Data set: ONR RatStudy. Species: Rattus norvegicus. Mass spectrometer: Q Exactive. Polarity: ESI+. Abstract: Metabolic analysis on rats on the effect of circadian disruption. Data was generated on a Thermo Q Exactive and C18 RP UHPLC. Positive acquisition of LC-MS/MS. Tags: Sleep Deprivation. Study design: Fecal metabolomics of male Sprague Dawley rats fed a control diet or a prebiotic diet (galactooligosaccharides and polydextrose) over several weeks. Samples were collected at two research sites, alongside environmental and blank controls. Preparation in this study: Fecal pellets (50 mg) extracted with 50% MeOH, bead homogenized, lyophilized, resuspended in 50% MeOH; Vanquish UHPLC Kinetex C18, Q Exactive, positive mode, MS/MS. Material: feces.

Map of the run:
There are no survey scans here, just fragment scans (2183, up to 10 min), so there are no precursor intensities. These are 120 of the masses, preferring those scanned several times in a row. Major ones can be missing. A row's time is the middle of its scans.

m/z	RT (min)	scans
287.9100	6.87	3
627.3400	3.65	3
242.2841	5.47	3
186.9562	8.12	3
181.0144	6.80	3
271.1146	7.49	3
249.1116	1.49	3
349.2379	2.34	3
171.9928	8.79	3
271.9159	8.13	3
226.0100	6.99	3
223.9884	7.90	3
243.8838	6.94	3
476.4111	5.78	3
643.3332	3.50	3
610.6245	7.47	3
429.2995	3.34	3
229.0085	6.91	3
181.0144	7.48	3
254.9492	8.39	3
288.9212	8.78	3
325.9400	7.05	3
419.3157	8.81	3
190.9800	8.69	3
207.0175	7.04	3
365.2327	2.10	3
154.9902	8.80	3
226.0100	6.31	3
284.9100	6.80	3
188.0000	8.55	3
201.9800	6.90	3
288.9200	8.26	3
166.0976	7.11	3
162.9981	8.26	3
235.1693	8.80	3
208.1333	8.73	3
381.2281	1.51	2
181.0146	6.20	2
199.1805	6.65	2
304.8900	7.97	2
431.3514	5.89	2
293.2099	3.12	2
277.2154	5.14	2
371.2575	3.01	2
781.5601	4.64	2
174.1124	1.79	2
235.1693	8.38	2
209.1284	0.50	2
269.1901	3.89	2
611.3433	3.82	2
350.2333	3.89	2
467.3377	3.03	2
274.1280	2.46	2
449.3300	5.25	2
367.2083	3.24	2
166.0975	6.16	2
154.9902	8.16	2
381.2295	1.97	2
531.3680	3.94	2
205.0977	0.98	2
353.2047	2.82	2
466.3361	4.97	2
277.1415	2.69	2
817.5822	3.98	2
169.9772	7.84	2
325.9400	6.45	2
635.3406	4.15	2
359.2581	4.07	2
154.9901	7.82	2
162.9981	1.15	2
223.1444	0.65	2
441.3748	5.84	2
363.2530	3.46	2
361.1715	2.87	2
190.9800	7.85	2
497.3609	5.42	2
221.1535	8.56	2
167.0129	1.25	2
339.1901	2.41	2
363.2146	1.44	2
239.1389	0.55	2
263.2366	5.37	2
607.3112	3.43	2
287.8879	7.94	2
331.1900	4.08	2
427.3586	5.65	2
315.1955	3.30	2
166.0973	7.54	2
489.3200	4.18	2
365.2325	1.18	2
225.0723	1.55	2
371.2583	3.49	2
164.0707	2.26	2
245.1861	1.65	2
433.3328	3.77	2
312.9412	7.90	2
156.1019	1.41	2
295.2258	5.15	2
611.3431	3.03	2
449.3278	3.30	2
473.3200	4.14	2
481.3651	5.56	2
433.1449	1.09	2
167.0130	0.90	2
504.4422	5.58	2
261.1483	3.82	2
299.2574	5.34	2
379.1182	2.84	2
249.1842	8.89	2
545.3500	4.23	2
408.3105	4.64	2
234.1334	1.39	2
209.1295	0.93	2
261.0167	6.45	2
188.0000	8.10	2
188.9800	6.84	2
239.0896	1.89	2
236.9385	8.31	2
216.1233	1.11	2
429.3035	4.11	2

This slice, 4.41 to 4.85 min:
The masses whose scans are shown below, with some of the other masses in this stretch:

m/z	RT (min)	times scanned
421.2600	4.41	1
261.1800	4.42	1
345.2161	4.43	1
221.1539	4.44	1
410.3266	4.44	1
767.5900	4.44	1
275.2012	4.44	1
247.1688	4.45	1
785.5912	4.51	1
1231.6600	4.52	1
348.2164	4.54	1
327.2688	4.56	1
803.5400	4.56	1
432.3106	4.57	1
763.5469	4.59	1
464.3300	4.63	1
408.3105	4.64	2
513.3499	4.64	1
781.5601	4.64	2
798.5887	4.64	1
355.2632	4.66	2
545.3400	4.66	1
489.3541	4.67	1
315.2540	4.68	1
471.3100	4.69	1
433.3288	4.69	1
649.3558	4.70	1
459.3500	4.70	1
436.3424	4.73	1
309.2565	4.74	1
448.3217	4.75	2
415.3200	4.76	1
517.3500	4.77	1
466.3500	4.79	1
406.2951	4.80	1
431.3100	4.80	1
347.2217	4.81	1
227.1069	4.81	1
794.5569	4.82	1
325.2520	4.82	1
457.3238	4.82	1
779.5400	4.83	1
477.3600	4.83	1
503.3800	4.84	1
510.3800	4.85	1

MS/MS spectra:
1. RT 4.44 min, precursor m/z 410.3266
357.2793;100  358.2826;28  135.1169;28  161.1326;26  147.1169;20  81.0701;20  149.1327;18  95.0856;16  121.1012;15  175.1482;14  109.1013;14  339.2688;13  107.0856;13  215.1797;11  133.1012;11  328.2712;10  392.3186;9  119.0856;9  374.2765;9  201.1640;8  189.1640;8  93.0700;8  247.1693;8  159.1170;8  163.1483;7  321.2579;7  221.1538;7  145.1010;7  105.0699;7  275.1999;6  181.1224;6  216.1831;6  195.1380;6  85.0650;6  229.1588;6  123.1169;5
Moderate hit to Deoxycholic acid, CC(CCC(=O)O)C1CCC2C3CCC4CC(O)CCC4(C)C3CC(O)C12C; C24H40O4 as [M+NH4]+. The formula is firmer than the structure. Ambiguous: ChenoDeoxyCholic acid (CC(CCC(=O)O)C1CCC2C3C(O)CC4CC(O)CCC4(C)C3CCC12C) fits too. (Lipids and lipid-like molecules / Steroids and steroid derivatives)

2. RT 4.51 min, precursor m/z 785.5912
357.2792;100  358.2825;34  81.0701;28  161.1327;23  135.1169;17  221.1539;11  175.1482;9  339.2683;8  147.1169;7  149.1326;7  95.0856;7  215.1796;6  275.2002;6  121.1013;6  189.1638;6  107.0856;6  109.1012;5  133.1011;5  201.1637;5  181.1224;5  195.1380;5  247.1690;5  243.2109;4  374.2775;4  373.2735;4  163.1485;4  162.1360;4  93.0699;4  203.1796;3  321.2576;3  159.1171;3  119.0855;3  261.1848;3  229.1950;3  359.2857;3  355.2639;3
Elutes with scan 1, and together they fit one molecule, C24H40O4, as [M+NH4]+ there and [2M+H]+ here. The ion is then C48H81O8+.

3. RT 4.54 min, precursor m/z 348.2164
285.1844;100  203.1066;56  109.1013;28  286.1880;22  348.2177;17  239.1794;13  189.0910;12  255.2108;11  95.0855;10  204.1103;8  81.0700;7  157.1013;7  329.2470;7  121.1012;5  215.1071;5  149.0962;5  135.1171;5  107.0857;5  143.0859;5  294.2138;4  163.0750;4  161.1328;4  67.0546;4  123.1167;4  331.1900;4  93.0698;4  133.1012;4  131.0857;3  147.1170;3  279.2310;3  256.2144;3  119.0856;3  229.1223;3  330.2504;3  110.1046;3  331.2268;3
Likely formula C20H26O4 ([M+NH4]+, ion C20H30NO4+). (p = 0.96). Likely class: Prenol lipids.
Ranked candidates for C20H26O4 [M+NH4]+: 0.36 CC(C(=O)O)c1ccc2c(c1)CCC1C(C)(C(=O)O)CCCC21C | 0.64 other

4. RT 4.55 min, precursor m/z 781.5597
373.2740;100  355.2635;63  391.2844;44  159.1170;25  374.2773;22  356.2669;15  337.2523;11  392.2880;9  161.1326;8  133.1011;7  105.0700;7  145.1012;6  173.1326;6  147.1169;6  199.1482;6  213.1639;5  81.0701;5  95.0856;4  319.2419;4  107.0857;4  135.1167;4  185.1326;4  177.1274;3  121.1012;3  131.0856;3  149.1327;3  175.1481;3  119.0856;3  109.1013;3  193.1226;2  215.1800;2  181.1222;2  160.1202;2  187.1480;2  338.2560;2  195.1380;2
Ion formula C48H77O8+; adduct and structure open. (p = 0.98) Likely class: Steroids and steroid derivatives.

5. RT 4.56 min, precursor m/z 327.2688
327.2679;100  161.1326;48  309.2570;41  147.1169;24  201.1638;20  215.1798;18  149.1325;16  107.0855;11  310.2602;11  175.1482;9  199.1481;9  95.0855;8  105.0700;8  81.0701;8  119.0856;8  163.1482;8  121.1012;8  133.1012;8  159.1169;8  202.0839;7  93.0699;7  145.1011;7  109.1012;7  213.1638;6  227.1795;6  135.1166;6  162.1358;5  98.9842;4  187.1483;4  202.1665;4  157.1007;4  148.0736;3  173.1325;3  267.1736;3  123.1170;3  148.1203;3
Ion formula C23H35O+; adduct and structure open. (p = 1.00) Likely class: Steroids and steroid derivatives.

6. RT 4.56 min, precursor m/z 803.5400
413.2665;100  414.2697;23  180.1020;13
Ion formula C48H76NaO8+; adduct and structure open. (p = 0.96)

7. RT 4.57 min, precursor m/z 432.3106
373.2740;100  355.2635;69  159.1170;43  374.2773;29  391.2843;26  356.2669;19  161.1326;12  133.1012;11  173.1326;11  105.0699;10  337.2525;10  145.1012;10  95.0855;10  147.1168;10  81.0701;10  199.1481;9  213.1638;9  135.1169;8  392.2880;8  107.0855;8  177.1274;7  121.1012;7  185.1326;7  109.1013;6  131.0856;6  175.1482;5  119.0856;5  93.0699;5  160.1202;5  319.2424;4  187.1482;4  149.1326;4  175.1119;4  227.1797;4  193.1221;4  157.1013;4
Ion formula C26H42NO4+; adduct and structure open. This ion alone may not settle the call. (p = 0.91)

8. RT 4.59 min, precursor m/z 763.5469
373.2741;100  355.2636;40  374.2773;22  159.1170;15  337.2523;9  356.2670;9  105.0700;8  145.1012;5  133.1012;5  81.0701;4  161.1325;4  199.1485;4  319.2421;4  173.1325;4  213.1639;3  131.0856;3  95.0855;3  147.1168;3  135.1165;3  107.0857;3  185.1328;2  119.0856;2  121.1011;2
Level 4: C48H74O7 | [M+H]+.

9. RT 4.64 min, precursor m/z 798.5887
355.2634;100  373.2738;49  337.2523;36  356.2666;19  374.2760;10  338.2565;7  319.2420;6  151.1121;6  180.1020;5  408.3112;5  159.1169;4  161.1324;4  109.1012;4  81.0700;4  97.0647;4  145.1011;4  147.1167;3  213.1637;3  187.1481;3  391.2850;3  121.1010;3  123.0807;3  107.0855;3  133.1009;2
[2M+NH4]+ of C24H38O4; a weak lead is 7alpha-hydroxy-3-oxo-5beta-cholan-24-oate, CC(CCC(=O)O)C1CCC2C3C(O)CC4CC(=O)CCC4(C)C3CCC12C or something close to it. (p = 0.61) Likely class: Steroids and steroid derivatives. This ion alone may not settle the call.

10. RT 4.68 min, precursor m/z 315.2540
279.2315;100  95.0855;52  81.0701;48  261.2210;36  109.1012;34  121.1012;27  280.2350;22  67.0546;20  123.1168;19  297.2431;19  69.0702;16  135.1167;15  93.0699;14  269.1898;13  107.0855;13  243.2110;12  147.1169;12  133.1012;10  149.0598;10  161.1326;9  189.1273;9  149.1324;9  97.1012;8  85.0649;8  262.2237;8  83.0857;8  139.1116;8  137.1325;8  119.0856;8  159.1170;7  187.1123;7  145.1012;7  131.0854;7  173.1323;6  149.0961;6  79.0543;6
Likely formula C18H34O4 ([M+H]+, ion C18H35O4+). (p = 0.80).
Ranked candidates for C18H34O4 [M+H]+: 0.10 18-hydroxy-(9,10)-epoxy-octadecanoate, O=C(O)CCCCCCCC1OC1CCCCCCCCO | 0.90 other

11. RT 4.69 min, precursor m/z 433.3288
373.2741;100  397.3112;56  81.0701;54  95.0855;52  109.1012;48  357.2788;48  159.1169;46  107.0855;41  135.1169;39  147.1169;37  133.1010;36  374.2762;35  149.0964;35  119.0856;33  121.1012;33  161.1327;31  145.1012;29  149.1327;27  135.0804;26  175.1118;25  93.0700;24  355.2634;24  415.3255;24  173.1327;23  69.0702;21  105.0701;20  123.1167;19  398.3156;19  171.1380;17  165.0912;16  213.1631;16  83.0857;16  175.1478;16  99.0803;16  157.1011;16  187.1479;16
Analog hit: cholestan-6-oxo-3,5-diol (LMST01010126) | CC(C)CCCC(C)C1CCC2C3CC(=O)C4(O)CC(O)CCC4(C)C3CCC12C | [M+H-H2O]+ | delta +31.9898 | +O2. (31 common, 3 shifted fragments) Ion formula C27H45O4+. The scaffold is a hypothesis.

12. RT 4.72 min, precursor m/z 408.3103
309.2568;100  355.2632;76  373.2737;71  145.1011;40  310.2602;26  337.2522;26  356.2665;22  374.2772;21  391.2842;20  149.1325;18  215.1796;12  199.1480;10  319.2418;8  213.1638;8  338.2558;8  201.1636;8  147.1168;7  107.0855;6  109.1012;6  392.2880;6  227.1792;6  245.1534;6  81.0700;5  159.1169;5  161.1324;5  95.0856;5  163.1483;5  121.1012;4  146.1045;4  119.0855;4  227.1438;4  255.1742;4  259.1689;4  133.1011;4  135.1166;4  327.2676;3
Level 3: C24H38O4 | [M+NH4]+ | 12-Ketolithocholic acid or isomer | CC(CCC(=O)O)C1CCC2C3CCC4CC(O)CCC4(C)C3CC(=O)C12C. Compound class: Lipids and lipid-like molecules > Steroids and steroid derivatives.

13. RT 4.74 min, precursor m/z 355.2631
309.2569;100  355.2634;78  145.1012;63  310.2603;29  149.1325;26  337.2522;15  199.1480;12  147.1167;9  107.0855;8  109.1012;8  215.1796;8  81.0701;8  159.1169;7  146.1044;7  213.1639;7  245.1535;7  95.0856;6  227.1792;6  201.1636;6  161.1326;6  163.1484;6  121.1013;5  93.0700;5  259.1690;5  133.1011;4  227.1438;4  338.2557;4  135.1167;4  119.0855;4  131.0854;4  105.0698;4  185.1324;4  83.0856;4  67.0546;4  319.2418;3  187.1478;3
Elutes with scan 9, and the two masses fit one molecule, C24H38O4, as [2M+NH4]+ there and [M+H-2H2O]+ here. That would make the ion C24H35O2+.

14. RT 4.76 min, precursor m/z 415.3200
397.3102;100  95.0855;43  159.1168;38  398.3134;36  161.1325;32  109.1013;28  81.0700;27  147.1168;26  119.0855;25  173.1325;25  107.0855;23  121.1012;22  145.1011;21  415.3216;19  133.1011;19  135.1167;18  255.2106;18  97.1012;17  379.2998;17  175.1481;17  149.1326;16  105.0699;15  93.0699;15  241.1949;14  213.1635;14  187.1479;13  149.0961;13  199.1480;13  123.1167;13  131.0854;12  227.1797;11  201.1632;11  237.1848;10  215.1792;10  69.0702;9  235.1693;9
Ion formula C27H43O3+; adduct and structure open. (p = 1.00) Likely class: Steroids and steroid derivatives.

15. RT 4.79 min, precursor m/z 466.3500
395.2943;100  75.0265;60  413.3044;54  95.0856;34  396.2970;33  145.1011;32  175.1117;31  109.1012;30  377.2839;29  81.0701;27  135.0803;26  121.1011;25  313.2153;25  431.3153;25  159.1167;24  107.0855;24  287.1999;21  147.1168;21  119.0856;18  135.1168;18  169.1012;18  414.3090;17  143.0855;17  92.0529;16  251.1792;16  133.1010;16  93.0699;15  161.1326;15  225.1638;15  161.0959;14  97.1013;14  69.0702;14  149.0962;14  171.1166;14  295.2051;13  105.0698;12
Likely formula C27H44O5 ([M+NH4]+, ion C27H48NO5+). (p = 0.92). Likely class: Steroids and steroid derivatives.
Ranked candidates for C27H44O5 [M+NH4]+: 0.08 3alpha,12alpha-Dihydroxy-7-oxo-5beta-cholestan-26-oic acid, CC(CCCC(C)C1CCC2C3C(=O)CC4CC(O)CCC4(C)C3CC(O)C12C)C(=O)O | 0.04 CC(C)CC1(O)CC(C)C2C1C(=O)C1C3C(O)C(O)C4CC(O)CCC4(C)C3CCC12C | 0.03 C=CCC1C(O)C2C(CC(O)C3(C)C(C(C)CCC(=O)O)CCC23)C2(C)CCC(O)CC12 | 0.85 other

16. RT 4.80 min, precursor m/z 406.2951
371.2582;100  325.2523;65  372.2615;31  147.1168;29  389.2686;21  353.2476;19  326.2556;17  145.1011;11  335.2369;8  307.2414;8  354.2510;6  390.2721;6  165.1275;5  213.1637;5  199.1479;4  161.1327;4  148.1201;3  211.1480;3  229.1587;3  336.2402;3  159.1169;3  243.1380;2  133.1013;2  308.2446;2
Likely formula C24H36O4 ([M+NH4]+, ion C24H40NO4+). (p = 0.98). Likely class: Steroids and steroid derivatives.
Ranked candidates for C24H36O4 [M+NH4]+: 0.45 3,12-Diketocholanic acid, CC(CCC(=O)O)C1CCC2C3CCC4CC(=O)CCC4(C)C3CC(=O)C12C | 0.07 3,7-Diketocholanic acid, CC(CCC(=O)O)C1CCC2C3C(=O)CC4CC(=O)CCC4(C)C3CCC12C | 0.48 other

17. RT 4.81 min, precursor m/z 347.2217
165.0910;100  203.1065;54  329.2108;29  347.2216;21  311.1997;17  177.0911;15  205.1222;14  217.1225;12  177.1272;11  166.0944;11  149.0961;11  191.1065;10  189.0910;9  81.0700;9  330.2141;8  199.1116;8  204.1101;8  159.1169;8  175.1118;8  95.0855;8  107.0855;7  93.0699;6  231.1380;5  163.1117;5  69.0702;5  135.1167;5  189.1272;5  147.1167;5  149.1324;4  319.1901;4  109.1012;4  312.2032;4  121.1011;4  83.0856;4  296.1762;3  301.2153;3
Likely formula C21H30O4 ([M+H]+, ion C21H31O4+). (p = 0.96).
Ranked candidates for C21H30O4 [M+H]+: 0.13 Cc1c(C)c2c(c(C)c1O)C=CC(C)(CCCC(C)CCC(=O)O)O2 (in silico) | 0.87 other

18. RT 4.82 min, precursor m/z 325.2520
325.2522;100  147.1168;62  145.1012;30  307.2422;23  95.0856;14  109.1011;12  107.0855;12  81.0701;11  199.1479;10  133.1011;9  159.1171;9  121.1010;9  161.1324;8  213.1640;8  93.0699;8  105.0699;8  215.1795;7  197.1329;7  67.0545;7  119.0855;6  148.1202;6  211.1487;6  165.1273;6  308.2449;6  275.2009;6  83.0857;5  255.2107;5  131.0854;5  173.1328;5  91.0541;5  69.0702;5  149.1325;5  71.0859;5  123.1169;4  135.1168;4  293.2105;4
Ion formula C23H33O+; adduct and structure open. (p = 0.99)

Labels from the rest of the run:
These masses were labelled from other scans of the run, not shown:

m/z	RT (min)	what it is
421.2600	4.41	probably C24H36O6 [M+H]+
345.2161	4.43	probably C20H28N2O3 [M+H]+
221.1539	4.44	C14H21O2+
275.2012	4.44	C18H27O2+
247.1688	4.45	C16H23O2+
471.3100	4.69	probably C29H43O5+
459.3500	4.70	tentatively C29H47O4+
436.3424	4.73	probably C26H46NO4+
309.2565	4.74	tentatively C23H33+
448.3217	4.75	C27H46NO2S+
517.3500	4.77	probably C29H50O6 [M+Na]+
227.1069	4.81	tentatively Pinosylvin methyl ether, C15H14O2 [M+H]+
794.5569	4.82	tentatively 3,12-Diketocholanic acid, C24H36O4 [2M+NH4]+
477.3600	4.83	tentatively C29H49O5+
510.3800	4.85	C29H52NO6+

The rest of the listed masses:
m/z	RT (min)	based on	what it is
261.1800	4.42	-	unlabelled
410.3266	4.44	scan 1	tentatively Deoxycholic acid or an isomer, C24H40O4 [M+NH4]+
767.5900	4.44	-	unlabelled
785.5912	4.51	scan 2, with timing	probably [2M+H]+ of the molecule that gives 410.3266 (tentatively Deoxycholic acid or an isomer)
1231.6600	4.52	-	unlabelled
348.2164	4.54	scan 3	probably C20H26O4 [M+NH4]+
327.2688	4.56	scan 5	C23H35O+
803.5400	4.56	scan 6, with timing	probably [2M+Na]+ of the molecule that gives 408.3105 (tentatively 12-Ketolithocholic acid or an isomer)
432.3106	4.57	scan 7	probably C26H42NO4+
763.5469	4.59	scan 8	probably C48H74O7 [M+H]+
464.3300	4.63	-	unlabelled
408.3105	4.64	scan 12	tentatively 12-Ketolithocholic acid or an isomer, C24H38O4 [M+NH4]+
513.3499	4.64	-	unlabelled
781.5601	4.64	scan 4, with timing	probably [2M+H]+ of the molecule that gives 408.3105 (tentatively 12-Ketolithocholic acid or an isomer)
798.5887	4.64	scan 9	tentatively 7alpha-hydroxy-3-oxo-5beta-cholan-24-oate or an isomer, C24H38O4 [2M+NH4]+
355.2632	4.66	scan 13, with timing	probably [M+H-2H2O]+ of the molecule that gives 408.3105 (tentatively 12-Ketolithocholic acid or an isomer)
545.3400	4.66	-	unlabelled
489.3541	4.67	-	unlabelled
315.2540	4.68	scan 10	probably C18H34O4 [M+H]+
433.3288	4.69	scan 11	C27H45O4+
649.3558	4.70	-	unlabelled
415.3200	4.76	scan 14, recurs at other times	C27H43O3+ (perhaps background, or a peak's tail)
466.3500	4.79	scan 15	probably C27H44O5 [M+NH4]+
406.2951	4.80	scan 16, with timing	probably [M+NH4]+ of the molecule that gives 794.5569 (tentatively 3,12-Diketocholanic acid)
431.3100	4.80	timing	probably [M+H-H2O]+ of the molecule that gives 466.3500 (C27H44O5)
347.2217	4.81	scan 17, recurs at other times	probably C21H30O4 [M+H]+ (perhaps background, or a peak's tail)
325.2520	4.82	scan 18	C23H33O+
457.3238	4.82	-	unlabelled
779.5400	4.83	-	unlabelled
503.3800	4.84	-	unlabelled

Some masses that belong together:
- At 4.44 min, 2 masses probably come from one molecule, tentatively Deoxycholic acid or an isomer (C24H40O4): 410.3266 [M+NH4]+ and 785.5912 [2M+H]+.
- At 4.64 min, 4 masses probably come from one molecule, tentatively 12-Ketolithocholic acid or an isomer (C24H38O4): 408.3105 [M+NH4]+, 355.2632 [M+H-2H2O]+, 781.5601 [2M+H]+ and 803.5400 [2M+Na]+.
- At 4.79 min, 2 masses probably come from one molecule, C27H44O5: 466.3500 [M+NH4]+ and 431.3100 [M+H-H2O]+.
- At 4.82 min, 2 masses probably come from one molecule, tentatively 3,12-Diketocholanic acid (C24H36O4): 794.5569 [2M+NH4]+ and 406.2951 [M+NH4]+.